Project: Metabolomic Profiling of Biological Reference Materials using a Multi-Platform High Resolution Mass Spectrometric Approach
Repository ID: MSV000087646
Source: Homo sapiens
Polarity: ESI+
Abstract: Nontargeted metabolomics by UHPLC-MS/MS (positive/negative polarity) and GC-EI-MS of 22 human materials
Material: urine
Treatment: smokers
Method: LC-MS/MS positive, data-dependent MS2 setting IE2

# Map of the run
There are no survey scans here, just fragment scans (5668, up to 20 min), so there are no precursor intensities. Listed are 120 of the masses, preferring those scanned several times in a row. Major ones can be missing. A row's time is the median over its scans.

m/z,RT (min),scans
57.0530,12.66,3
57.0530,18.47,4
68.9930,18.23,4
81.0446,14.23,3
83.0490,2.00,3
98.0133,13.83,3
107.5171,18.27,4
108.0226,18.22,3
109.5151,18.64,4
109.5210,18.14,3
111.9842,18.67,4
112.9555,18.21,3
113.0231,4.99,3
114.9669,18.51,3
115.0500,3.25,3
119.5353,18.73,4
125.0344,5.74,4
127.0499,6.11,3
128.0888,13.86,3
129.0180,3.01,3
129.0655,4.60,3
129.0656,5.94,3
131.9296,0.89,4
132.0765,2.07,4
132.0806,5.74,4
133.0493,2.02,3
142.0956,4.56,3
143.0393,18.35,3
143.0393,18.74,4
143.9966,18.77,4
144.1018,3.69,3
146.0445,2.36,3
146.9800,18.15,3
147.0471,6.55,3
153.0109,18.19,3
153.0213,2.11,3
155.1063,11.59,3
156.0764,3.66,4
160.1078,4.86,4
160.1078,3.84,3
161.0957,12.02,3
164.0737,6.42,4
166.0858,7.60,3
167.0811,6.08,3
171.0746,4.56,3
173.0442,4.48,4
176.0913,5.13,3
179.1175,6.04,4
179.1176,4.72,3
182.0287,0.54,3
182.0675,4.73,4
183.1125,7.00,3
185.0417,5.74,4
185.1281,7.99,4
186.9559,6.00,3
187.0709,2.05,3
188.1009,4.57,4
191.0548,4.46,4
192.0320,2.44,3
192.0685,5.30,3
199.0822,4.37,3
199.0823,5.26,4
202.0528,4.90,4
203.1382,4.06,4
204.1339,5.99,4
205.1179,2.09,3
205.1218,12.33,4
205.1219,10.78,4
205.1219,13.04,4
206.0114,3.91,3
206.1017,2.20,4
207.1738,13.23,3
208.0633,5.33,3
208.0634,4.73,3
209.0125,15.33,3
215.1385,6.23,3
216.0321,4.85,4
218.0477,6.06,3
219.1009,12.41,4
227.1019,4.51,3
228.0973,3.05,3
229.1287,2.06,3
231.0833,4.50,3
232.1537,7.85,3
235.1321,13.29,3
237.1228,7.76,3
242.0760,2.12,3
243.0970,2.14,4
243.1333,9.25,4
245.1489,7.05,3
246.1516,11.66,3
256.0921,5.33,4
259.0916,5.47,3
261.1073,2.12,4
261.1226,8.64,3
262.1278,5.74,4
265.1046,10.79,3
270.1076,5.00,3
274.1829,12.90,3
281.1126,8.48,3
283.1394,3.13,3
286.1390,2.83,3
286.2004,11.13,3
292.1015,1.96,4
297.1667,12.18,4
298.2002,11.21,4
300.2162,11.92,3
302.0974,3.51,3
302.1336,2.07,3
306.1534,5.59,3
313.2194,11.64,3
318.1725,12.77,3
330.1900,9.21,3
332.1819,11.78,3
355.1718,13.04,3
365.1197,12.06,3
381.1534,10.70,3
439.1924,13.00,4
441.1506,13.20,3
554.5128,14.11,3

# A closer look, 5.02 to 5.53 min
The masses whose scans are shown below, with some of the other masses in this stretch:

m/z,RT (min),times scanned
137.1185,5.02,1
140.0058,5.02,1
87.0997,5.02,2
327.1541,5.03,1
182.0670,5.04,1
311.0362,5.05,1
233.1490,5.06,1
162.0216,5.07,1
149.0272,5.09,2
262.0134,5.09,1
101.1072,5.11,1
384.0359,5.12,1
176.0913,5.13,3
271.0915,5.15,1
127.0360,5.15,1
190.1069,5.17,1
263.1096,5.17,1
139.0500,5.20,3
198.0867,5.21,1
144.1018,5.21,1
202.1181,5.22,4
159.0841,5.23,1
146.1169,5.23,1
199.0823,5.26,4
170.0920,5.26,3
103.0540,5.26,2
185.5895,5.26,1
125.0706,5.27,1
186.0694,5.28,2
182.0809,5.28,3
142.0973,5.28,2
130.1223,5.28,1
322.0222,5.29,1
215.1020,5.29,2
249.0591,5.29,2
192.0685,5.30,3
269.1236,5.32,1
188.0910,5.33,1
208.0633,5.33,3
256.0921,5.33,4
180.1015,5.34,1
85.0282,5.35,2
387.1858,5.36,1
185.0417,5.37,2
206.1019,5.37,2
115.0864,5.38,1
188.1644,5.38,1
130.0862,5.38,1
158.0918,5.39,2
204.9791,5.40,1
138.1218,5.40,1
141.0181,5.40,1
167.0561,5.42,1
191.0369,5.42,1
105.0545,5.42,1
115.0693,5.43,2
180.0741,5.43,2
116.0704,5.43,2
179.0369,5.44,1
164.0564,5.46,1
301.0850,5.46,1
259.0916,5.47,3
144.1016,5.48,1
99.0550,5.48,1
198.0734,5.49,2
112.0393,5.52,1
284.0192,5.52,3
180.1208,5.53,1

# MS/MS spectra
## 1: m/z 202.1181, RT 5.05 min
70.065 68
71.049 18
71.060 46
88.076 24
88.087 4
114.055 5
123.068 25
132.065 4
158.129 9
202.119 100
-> Formula C8H15N3O3, ion [M+H]+. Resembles 2-Oxo-5-(3,3-dimethylguanidine-1-yl)pentanoic acid (N(CCCC(=O)C(=O)O)C(=N)N(C)C) but not peak for peak; possibly an isomer.
Peak assignments: m/z 70.065 C4H8N+ | m/z 71.060 C3H7N2+ | m/z 88.087 C3H10N3+ | m/z 114.055 C5H8NO2+ | m/z 158.129 C7H16N3O+ | m/z 202.119 C8H16N3O3+ precursor

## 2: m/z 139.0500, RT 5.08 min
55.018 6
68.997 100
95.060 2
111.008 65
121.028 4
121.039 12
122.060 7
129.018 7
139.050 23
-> C6H7N2O2+; most likely C6H6N2O2 as [M+H]+. No structure assigned.
Peak assignments: m/z 55.018 C3H3O+ | m/z 68.997 C3HO2+ | m/z 121.039 C6H5N2O+ | m/z 139.050 C6H7N2O2+ precursor
Chance of each structure for C6H6N2O2 [M+H]+: 2-aminonicotinic acid, Nc1ncccc1C(=O)O 0.08 | Urocanic acid, O=C(O)C=Cc1cnc[nH]1 0.08 | 2-methanimidoyl-1H-pyrrole-3-carboxylic acid, N=Cc1[nH]ccc1C(=O)O 0.04 | 1H-diazepine-4-carboxylic acid, O=C(O)C1=CC=CNN=C1 0.04 | 1H-1,4-diazepine-6-carboxylic acid, O=C(O)C1=CNC=CN=C1 0.04 | something else 0.72

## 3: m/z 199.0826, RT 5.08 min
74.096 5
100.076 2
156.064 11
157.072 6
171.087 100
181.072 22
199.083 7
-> C7H11N4O3+; most likely C7H10N4O3 as [M+H]+. No structure assigned.
Peak assignments: m/z 156.064 C5H8N4O2+• | m/z 157.072 C5H9N4O2+ | m/z 171.087 C6H11N4O2+ | m/z 181.072 C7H9N4O2+ | m/z 199.083 C7H11N4O3+ precursor
Chance of each structure for C7H10N4O3 [M+H]+: 6-Amino-5-(N-methylformylamino)-1-methyluracil, CN(C=O)c1c(N)n(C)c(=O)[nH]c1=O 0.10 | CN(C=O)c1c(N)[nH]c(=O)n(C)c1=O 0.06 | 6-Amino-5-formamido-1,3-dimethyluracil, Cn1c(N)c(NC=O)c(=O)n(C)c1=O 0.03 | something else 0.81

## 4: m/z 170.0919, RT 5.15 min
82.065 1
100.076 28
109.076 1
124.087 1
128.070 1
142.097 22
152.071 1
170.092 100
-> C7H12N3O2+; most likely C7H11N3O2 as [M+H]+. No structure assigned.
Peak assignments: m/z 100.076 C5H10NO+ | m/z 124.087 C6H10N3+ | m/z 142.097 C6H12N3O+ | m/z 170.092 C7H12N3O2+ precursor

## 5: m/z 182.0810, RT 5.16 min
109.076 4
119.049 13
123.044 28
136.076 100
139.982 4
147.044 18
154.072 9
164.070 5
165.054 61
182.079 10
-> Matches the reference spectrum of Tyrosine. Formula C9H11NO3, ion [M+H]+, structure NC(Cc1ccc(O)cc1)C(=O)O.
Peak assignments: m/z 119.049 C8H7O+ | m/z 123.044 C7H7O2+ | m/z 136.076 C8H10NO+ | m/z 147.044 C9H7O2+ | m/z 165.054 C9H9O3+ | m/z 182.079 C9H12NO3+ precursor

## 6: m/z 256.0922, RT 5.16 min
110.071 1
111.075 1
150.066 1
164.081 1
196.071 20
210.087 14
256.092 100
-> C10H14N3O5+; most likely C10H13N3O5 as [M+H]+. No structure assigned.
Peak assignments: m/z 150.066 C7H8N3O+ | m/z 196.071 C8H10N3O3+ | m/z 210.087 C9H12N3O3+ | m/z 256.092 C10H14N3O5+ precursor

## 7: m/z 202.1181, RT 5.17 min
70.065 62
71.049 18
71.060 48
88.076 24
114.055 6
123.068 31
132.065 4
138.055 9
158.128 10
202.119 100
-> C8H16N3O3+; most likely C8H15N3O3 as [M+H]+. No structure assigned.
Peak assignments: m/z 70.065 C4H8N+ | m/z 71.049 C4H7O+ | m/z 71.060 C3H7N2+ | m/z 88.076 C4H10NO+ | m/z 114.055 C5H8NO2+ | m/z 123.068 C7H9NO+• | m/z 132.065 C5H10NO3+ | m/z 138.055 C7H8NO2+ | m/z 158.128 C7H16N3O+ | m/z 202.119 C8H16N3O3+ precursor
Chance of each structure for C8H15N3O3 [M+H]+: 5-(3,3'-dimethylguanidino)-2-oxopentanoate, CN=C(NC)NCCCC(=O)C(=O)O 0.24 | 2-Oxo-5-(3,3-dimethylguanidine-1-yl)pentanoic acid, CN(C)C(N)=NCCCC(=O)C(=O)O 0.14 | something else 0.62

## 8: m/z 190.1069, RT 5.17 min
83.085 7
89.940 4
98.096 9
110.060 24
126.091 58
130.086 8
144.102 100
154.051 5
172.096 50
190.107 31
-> The ion is C8H16NO4+. Likely class: Carboxylic acids and derivatives.
Peak assignments: m/z 83.085 C6H11+ | m/z 98.096 C6H12N+ | m/z 110.060 C6H8NO+ | m/z 126.091 C7H12NO+ | m/z 130.086 C6H12NO2+ | m/z 144.102 C7H14NO2+ | m/z 172.096 C8H14NO3+ | m/z 190.107 C8H16NO4+ precursor

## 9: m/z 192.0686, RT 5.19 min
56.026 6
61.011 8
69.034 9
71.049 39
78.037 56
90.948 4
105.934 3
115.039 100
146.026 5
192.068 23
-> C7H14NO3S+; most likely C7H13NO3S as [M+H]+. No structure assigned.
Peak assignments: m/z 61.011 C2H5S+ | m/z 69.034 C4H5O+ | m/z 71.049 C4H7O+ | m/z 78.037 C2H8NS+ | m/z 115.039 C5H7O3+ | m/z 146.026 C5H8NO2S+ | m/z 192.068 C7H14NO3S+ precursor

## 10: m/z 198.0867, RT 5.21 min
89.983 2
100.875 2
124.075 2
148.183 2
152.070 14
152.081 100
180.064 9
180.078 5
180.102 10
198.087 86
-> C8H12N3O3+; most likely C8H11N3O3 as [M+H]+. No structure assigned.
Peak assignments: m/z 152.081 C7H10N3O+ | m/z 198.087 C8H12N3O3+ precursor
Chance of each structure for C8H11N3O3 [M+H]+: N-Acetylhistidine, CC(=O)NC(Cc1cnc[nH]1)C(=O)O 0.29 | something else 0.71

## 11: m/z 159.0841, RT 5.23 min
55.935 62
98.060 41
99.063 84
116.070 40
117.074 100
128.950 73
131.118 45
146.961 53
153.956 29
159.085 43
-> The ion is C7H12NO3+. What was isolated is the M+1 isotope of that ion.

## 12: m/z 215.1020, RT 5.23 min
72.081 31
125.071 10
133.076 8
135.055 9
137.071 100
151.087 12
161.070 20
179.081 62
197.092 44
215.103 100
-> C9H15N2O4+; most likely C9H14N2O4 as [M+H]+. No structure assigned.
Peak assignments: m/z 72.081 C4H10N+ | m/z 125.071 C6H9N2O+ | m/z 133.076 C8H9N2+ | m/z 135.055 C7H7N2O+ | m/z 137.071 C7H9N2O+ | m/z 151.087 C8H11N2O+ | m/z 161.070 C9H9N2O+ | m/z 179.081 C9H11N2O2+ | m/z 197.092 C9H13N2O3+ | m/z 215.103 C9H15N2O4+ precursor
Chance of each structure for C9H14N2O4 [M+H]+: 1-(5-methylpyrazin-2-yl)butane-1,2,3,4-tetrol, Cc1cnc(C(O)C(O)C(O)CO)cn1 0.21 | 1-(6-methylpyrazin-2-yl)butane-1,2,3,4-tetrol, Cc1cncc(C(O)C(O)C(O)CO)n1 0.15 | 1-(5-methylpyridazin-4-yl)butane-1,2,3,4-tetrol, Cc1cnncc1C(O)C(O)C(O)CO 0.03 | Cc1nccnc1C(O)C(O)C(O)CO (in silico) 0.03 | something else 0.58

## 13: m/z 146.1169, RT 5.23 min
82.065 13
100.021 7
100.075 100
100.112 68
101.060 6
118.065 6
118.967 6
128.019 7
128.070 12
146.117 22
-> The ion is C7H16NO2+.
Peak assignments: m/z 82.065 C5H8N+ | m/z 100.075 C5H10NO+ | m/z 100.112 C6H14N+ | m/z 101.060 C5H9O2+ | m/z 146.117 C7H16NO2+ precursor

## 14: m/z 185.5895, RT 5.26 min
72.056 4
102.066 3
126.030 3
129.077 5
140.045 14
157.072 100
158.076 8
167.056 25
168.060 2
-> No confident match or formula.

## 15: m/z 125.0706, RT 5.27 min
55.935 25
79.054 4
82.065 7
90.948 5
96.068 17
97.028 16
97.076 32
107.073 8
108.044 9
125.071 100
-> The ion is C6H9N2O+.

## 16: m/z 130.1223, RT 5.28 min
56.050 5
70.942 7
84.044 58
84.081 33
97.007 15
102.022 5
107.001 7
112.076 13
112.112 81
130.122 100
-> Best ion formula, uncertain: C7H16NO+.
Peak assignments: m/z 56.050 C3H6N+ | m/z 84.081 C5H10N+ | m/z 112.112 C7H14N+ | m/z 130.122 C7H16NO+ precursor

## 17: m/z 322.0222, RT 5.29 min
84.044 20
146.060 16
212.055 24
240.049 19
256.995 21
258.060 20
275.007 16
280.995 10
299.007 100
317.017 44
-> Fragments with one fitting formula: 84.044 C4H6NO+. Often a marker: 84.044 (glutamate or glutamine fragment); isomers are possible.

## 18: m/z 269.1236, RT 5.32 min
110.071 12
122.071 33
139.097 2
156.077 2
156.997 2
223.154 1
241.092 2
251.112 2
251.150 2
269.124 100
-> Best ion formula, uncertain: C11H17N4O4+.
Peak assignments: m/z 110.071 C5H8N3+ | m/z 122.071 C6H8N3+ | m/z 139.097 C6H11N4+ | m/z 156.077 C6H10N3O2+ | m/z 269.124 C11H17N4O4+ precursor

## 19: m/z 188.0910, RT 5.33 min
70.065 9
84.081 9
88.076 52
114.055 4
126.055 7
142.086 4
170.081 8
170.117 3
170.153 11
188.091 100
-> The ion is C8H14NO4+.
Peak assignments: m/z 70.065 C4H8N+ | m/z 84.081 C5H10N+ | m/z 88.076 C4H10NO+ | m/z 114.055 C5H8NO2+ | m/z 126.055 C6H8NO2+ | m/z 142.086 C7H12NO2+ | m/z 170.081 C8H12NO3+ | m/z 188.091 C8H14NO4+ precursor

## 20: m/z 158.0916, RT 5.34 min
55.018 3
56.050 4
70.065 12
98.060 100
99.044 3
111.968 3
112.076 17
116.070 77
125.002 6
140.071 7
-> The ion is C6H12N3O2+.
Peak assignments: m/z 56.050 C3H6N+ | m/z 70.065 C4H8N+ | m/z 98.060 C5H8NO+ | m/z 116.070 C5H10NO2+

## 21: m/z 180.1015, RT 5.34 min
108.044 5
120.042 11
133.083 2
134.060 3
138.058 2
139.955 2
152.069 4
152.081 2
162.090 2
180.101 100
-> C10H14NO2+; most likely C10H13NO2 as [M+H]+. No structure assigned.

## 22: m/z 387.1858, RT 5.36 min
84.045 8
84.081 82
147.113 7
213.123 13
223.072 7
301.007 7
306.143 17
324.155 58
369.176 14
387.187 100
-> Best ion formula, uncertain: C16H27N4O7+.
Peak assignments: m/z 84.045 C4H6NO+ | m/z 84.081 C5H10N+ | m/z 147.113 C6H15N2O2+ | m/z 213.123 C10H17N2O3+ | m/z 324.155 C15H22N3O5+ | m/z 369.176 C16H25N4O6+ | m/z 387.187 C16H27N4O7+ precursor

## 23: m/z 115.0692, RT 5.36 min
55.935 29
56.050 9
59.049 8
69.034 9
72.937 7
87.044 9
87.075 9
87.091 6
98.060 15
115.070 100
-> Precursor loses CO to 87.075.

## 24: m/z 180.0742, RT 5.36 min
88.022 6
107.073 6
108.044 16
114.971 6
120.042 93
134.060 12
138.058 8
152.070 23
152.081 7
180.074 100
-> The ion is C6H11N3NaO2+. This ion alone may not settle the call.
Peak assignments: m/z 108.044 C6H6NO+ | m/z 120.042 C5H7NNaO+ | m/z 180.074 C6H11N3NaO2+ precursor

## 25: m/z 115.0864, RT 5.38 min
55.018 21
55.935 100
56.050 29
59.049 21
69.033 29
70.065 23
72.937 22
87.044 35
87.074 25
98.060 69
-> C5H11N2O+; most likely C5H10N2O as [M+H]+. No structure assigned.

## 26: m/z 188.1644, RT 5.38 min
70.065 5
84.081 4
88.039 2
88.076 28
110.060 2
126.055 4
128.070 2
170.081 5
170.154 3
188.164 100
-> C10H22NO2+; most likely C10H21NO2 as [M+H]+. No structure assigned.
Peak assignments: m/z 70.065 C4H8N+ | m/z 84.081 C5H10N+ | m/z 88.039 C3H6NO2+ | m/z 88.076 C4H10NO+ | m/z 170.154 C10H20NO+ | m/z 188.164 C10H22NO2+ precursor

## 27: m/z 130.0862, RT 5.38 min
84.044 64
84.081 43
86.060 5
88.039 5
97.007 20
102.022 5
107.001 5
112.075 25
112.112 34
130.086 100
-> The ion is C6H12NO2+.
Peak assignments: m/z 84.044 C4H6NO+ | m/z 84.081 C5H10N+ | m/z 86.060 C4H8NO+ | m/z 88.039 C3H6NO2+ | m/z 112.075 C6H10NO+ | m/z 130.086 C6H12NO2+ precursor

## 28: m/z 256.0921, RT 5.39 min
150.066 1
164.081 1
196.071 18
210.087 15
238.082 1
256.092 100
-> C10H14N3O5+; most likely C10H13N3O5 as [M+H]+. No structure assigned.
Peak assignments: m/z 150.066 C7H8N3O+ | m/z 196.071 C8H10N3O3+ | m/z 210.087 C9H12N3O3+ | m/z 256.092 C10H14N3O5+ precursor

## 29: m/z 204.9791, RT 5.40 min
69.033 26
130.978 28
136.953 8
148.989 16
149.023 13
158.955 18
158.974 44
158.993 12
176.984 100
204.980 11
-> Precursor loses CO to 176.984, CH2O2 to 158.974, C2H2O3 to 130.978. Fragments with one fitting formula: 69.033 C4H5O+.

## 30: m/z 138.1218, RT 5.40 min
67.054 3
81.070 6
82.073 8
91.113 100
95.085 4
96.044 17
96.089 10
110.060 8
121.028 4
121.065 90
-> No annotation.

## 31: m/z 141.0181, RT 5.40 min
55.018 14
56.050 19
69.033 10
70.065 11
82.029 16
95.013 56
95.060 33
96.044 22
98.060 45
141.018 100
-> Precursor loses CH2O2 to 95.013, C3H2O3 to 55.018. Fragments with one fitting formula: 95.013 C5H3O2+, 69.033 C4H5O+, 55.018 C3H3O+.

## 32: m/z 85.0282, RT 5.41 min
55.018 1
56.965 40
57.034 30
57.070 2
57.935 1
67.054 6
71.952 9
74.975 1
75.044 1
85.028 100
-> C4H5O2+; most likely C4H4O2 as [M+H]+. No structure assigned.

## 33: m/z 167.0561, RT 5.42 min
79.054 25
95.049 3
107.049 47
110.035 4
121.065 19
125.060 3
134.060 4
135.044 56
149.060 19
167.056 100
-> Best ion formula, uncertain: C6H7N4O2+. This ion alone may not settle the call.

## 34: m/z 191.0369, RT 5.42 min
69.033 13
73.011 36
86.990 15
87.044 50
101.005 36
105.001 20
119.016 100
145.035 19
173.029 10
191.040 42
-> The ion is C7H11O4S+.
Peak assignments: m/z 69.033 C4H5O+ | m/z 73.011 C3H5S+ | m/z 86.990 C3H3OS+ | m/z 87.044 C4H7O2+ | m/z 101.005 C4H5OS+ | m/z 105.001 C3H5O2S+ | m/z 119.016 C4H7O2S+

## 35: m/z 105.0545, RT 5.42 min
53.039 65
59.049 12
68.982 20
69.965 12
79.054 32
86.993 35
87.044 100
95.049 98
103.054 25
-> C4H9O3+; most likely C4H8O3 as [M+H]+. No structure assigned.

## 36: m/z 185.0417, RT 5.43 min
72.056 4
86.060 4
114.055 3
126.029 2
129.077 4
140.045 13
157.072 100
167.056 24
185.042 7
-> Best ion formula, uncertain: C6H10NaO5+. This ion alone may not settle the call. Some main peaks are unassigned, so the spectrum may be mixed.

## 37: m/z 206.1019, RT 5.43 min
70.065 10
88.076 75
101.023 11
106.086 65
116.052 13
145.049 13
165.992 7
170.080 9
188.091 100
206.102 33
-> C8H16NO5+; most likely C8H15NO5 as [M+H]+. No structure assigned.
Peak assignments: m/z 70.065 C4H8N+ | m/z 88.076 C4H10NO+ | m/z 101.023 C4H5O3+ | m/z 106.086 C4H12NO2+ | m/z 145.049 C6H9O4+ | m/z 170.080 C8H12NO3+ | m/z 188.091 C8H14NO4+ | m/z 206.102 C8H16NO5+ precursor
Chance of each structure for C8H15NO5 [M+H]+: 4-[bis(2-hydroxyethyl)amino]-4-oxobutanoic acid, O=C(O)CCC(=O)N(CCO)CCO 0.31 | O=C(O)CCC(=O)OCCNCCO (in silico) 0.06 | something else 0.63

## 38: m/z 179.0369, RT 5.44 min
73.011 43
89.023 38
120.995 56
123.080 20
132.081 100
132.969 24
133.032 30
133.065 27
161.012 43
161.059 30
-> C6H11O4S+; most likely C6H10O4S as [M+H]+. No structure assigned.

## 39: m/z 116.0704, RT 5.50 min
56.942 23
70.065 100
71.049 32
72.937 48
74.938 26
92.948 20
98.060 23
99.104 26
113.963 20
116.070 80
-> The ion is C5H10NO2+.

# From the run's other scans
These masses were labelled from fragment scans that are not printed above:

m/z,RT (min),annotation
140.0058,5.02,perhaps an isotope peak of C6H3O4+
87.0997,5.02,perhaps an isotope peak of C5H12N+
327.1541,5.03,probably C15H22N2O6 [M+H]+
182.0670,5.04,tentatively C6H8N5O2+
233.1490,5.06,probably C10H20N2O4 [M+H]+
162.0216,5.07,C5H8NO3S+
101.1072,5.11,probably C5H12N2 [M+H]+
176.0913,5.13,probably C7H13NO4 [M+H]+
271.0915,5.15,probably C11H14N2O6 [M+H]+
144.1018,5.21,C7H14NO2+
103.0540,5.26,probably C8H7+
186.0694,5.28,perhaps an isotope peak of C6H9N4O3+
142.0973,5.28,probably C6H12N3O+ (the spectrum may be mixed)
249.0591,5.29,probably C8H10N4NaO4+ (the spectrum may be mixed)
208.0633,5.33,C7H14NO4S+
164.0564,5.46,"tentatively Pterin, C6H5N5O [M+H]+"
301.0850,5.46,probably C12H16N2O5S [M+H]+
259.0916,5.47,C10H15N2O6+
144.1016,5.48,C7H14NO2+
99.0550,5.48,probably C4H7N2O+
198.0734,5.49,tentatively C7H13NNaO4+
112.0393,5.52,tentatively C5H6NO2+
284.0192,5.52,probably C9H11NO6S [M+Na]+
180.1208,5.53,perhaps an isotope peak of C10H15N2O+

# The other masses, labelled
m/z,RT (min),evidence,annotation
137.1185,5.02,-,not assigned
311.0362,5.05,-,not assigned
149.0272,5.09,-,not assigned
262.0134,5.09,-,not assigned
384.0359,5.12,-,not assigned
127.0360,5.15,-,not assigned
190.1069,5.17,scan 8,C8H16NO4+
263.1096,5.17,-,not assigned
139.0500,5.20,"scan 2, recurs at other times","probably C6H6N2O2 [M+H]+ (perhaps background, or a peak's tail)"
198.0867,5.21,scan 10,probably C8H11N3O3 [M+H]+
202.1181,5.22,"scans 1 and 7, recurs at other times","tentatively 2-Oxo-5-(3,3-dimethylguanidine-1-yl)pentanoic acid or an isomer, C8H15N3O3 [M+H]+ (perhaps background, or a peak's tail)"
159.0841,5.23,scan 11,perhaps an isotope peak of C7H12NO3+
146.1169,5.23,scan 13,C7H16NO2+
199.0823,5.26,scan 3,probably C7H10N4O3 [M+H]+
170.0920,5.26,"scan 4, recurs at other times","probably C7H11N3O2 [M+H]+ (perhaps background, or a peak's tail)"
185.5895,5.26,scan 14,not assigned
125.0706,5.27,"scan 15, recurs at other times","probably C6H9N2O+ (perhaps background, or a peak's tail)"
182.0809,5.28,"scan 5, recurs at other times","putatively Tyrosine, C9H11NO3 [M+H]+ (perhaps background, or a peak's tail)"
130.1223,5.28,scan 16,tentatively C7H16NO+
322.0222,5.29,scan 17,not assigned
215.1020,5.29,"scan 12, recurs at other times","probably C9H14N2O4 [M+H]+ (perhaps background, or a peak's tail)"
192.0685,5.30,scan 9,probably C7H13NO3S [M+H]+
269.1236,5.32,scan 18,tentatively C11H17N4O4+
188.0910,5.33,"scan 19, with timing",probably [M+H-H2O]+ of the molecule that gives 206.1019 (C8H15NO5)
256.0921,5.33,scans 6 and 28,probably C10H13N3O5 [M+H]+
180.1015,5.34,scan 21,probably C10H13NO2 [M+H]+
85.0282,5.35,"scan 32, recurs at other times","probably C4H4O2 [M+H]+ (perhaps background, or a peak's tail)"
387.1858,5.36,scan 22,tentatively C16H27N4O7+
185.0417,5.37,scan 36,tentatively C6H10NaO5+ (the spectrum may be mixed)
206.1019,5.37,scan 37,probably C8H15NO5 [M+H]+
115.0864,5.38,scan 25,probably C5H10N2O [M+H]+
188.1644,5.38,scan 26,probably C10H21NO2 [M+H]+
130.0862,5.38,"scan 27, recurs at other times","C6H12NO2+ (perhaps background, or a peak's tail)"
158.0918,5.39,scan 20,C6H12N3O2+
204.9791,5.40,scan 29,not assigned
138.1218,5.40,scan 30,not assigned
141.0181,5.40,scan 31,not assigned
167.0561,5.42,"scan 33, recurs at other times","tentatively C6H7N4O2+ (perhaps background, or a peak's tail)"
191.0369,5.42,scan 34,C7H11O4S+
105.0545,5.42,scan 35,probably C4H8O3 [M+H]+
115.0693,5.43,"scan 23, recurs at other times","not assigned (perhaps background, or a peak's tail)"
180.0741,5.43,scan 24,probably C6H11N3NaO2+
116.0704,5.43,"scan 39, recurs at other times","probably C5H10NO2+ (perhaps background, or a peak's tail)"
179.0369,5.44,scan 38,probably C6H10O4S [M+H]+

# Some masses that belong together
- At 5.37 min, 2 masses probably come from one molecule, C8H15NO5: 206.1019 [M+H]+ and 188.0910 [M+H-H2O]+.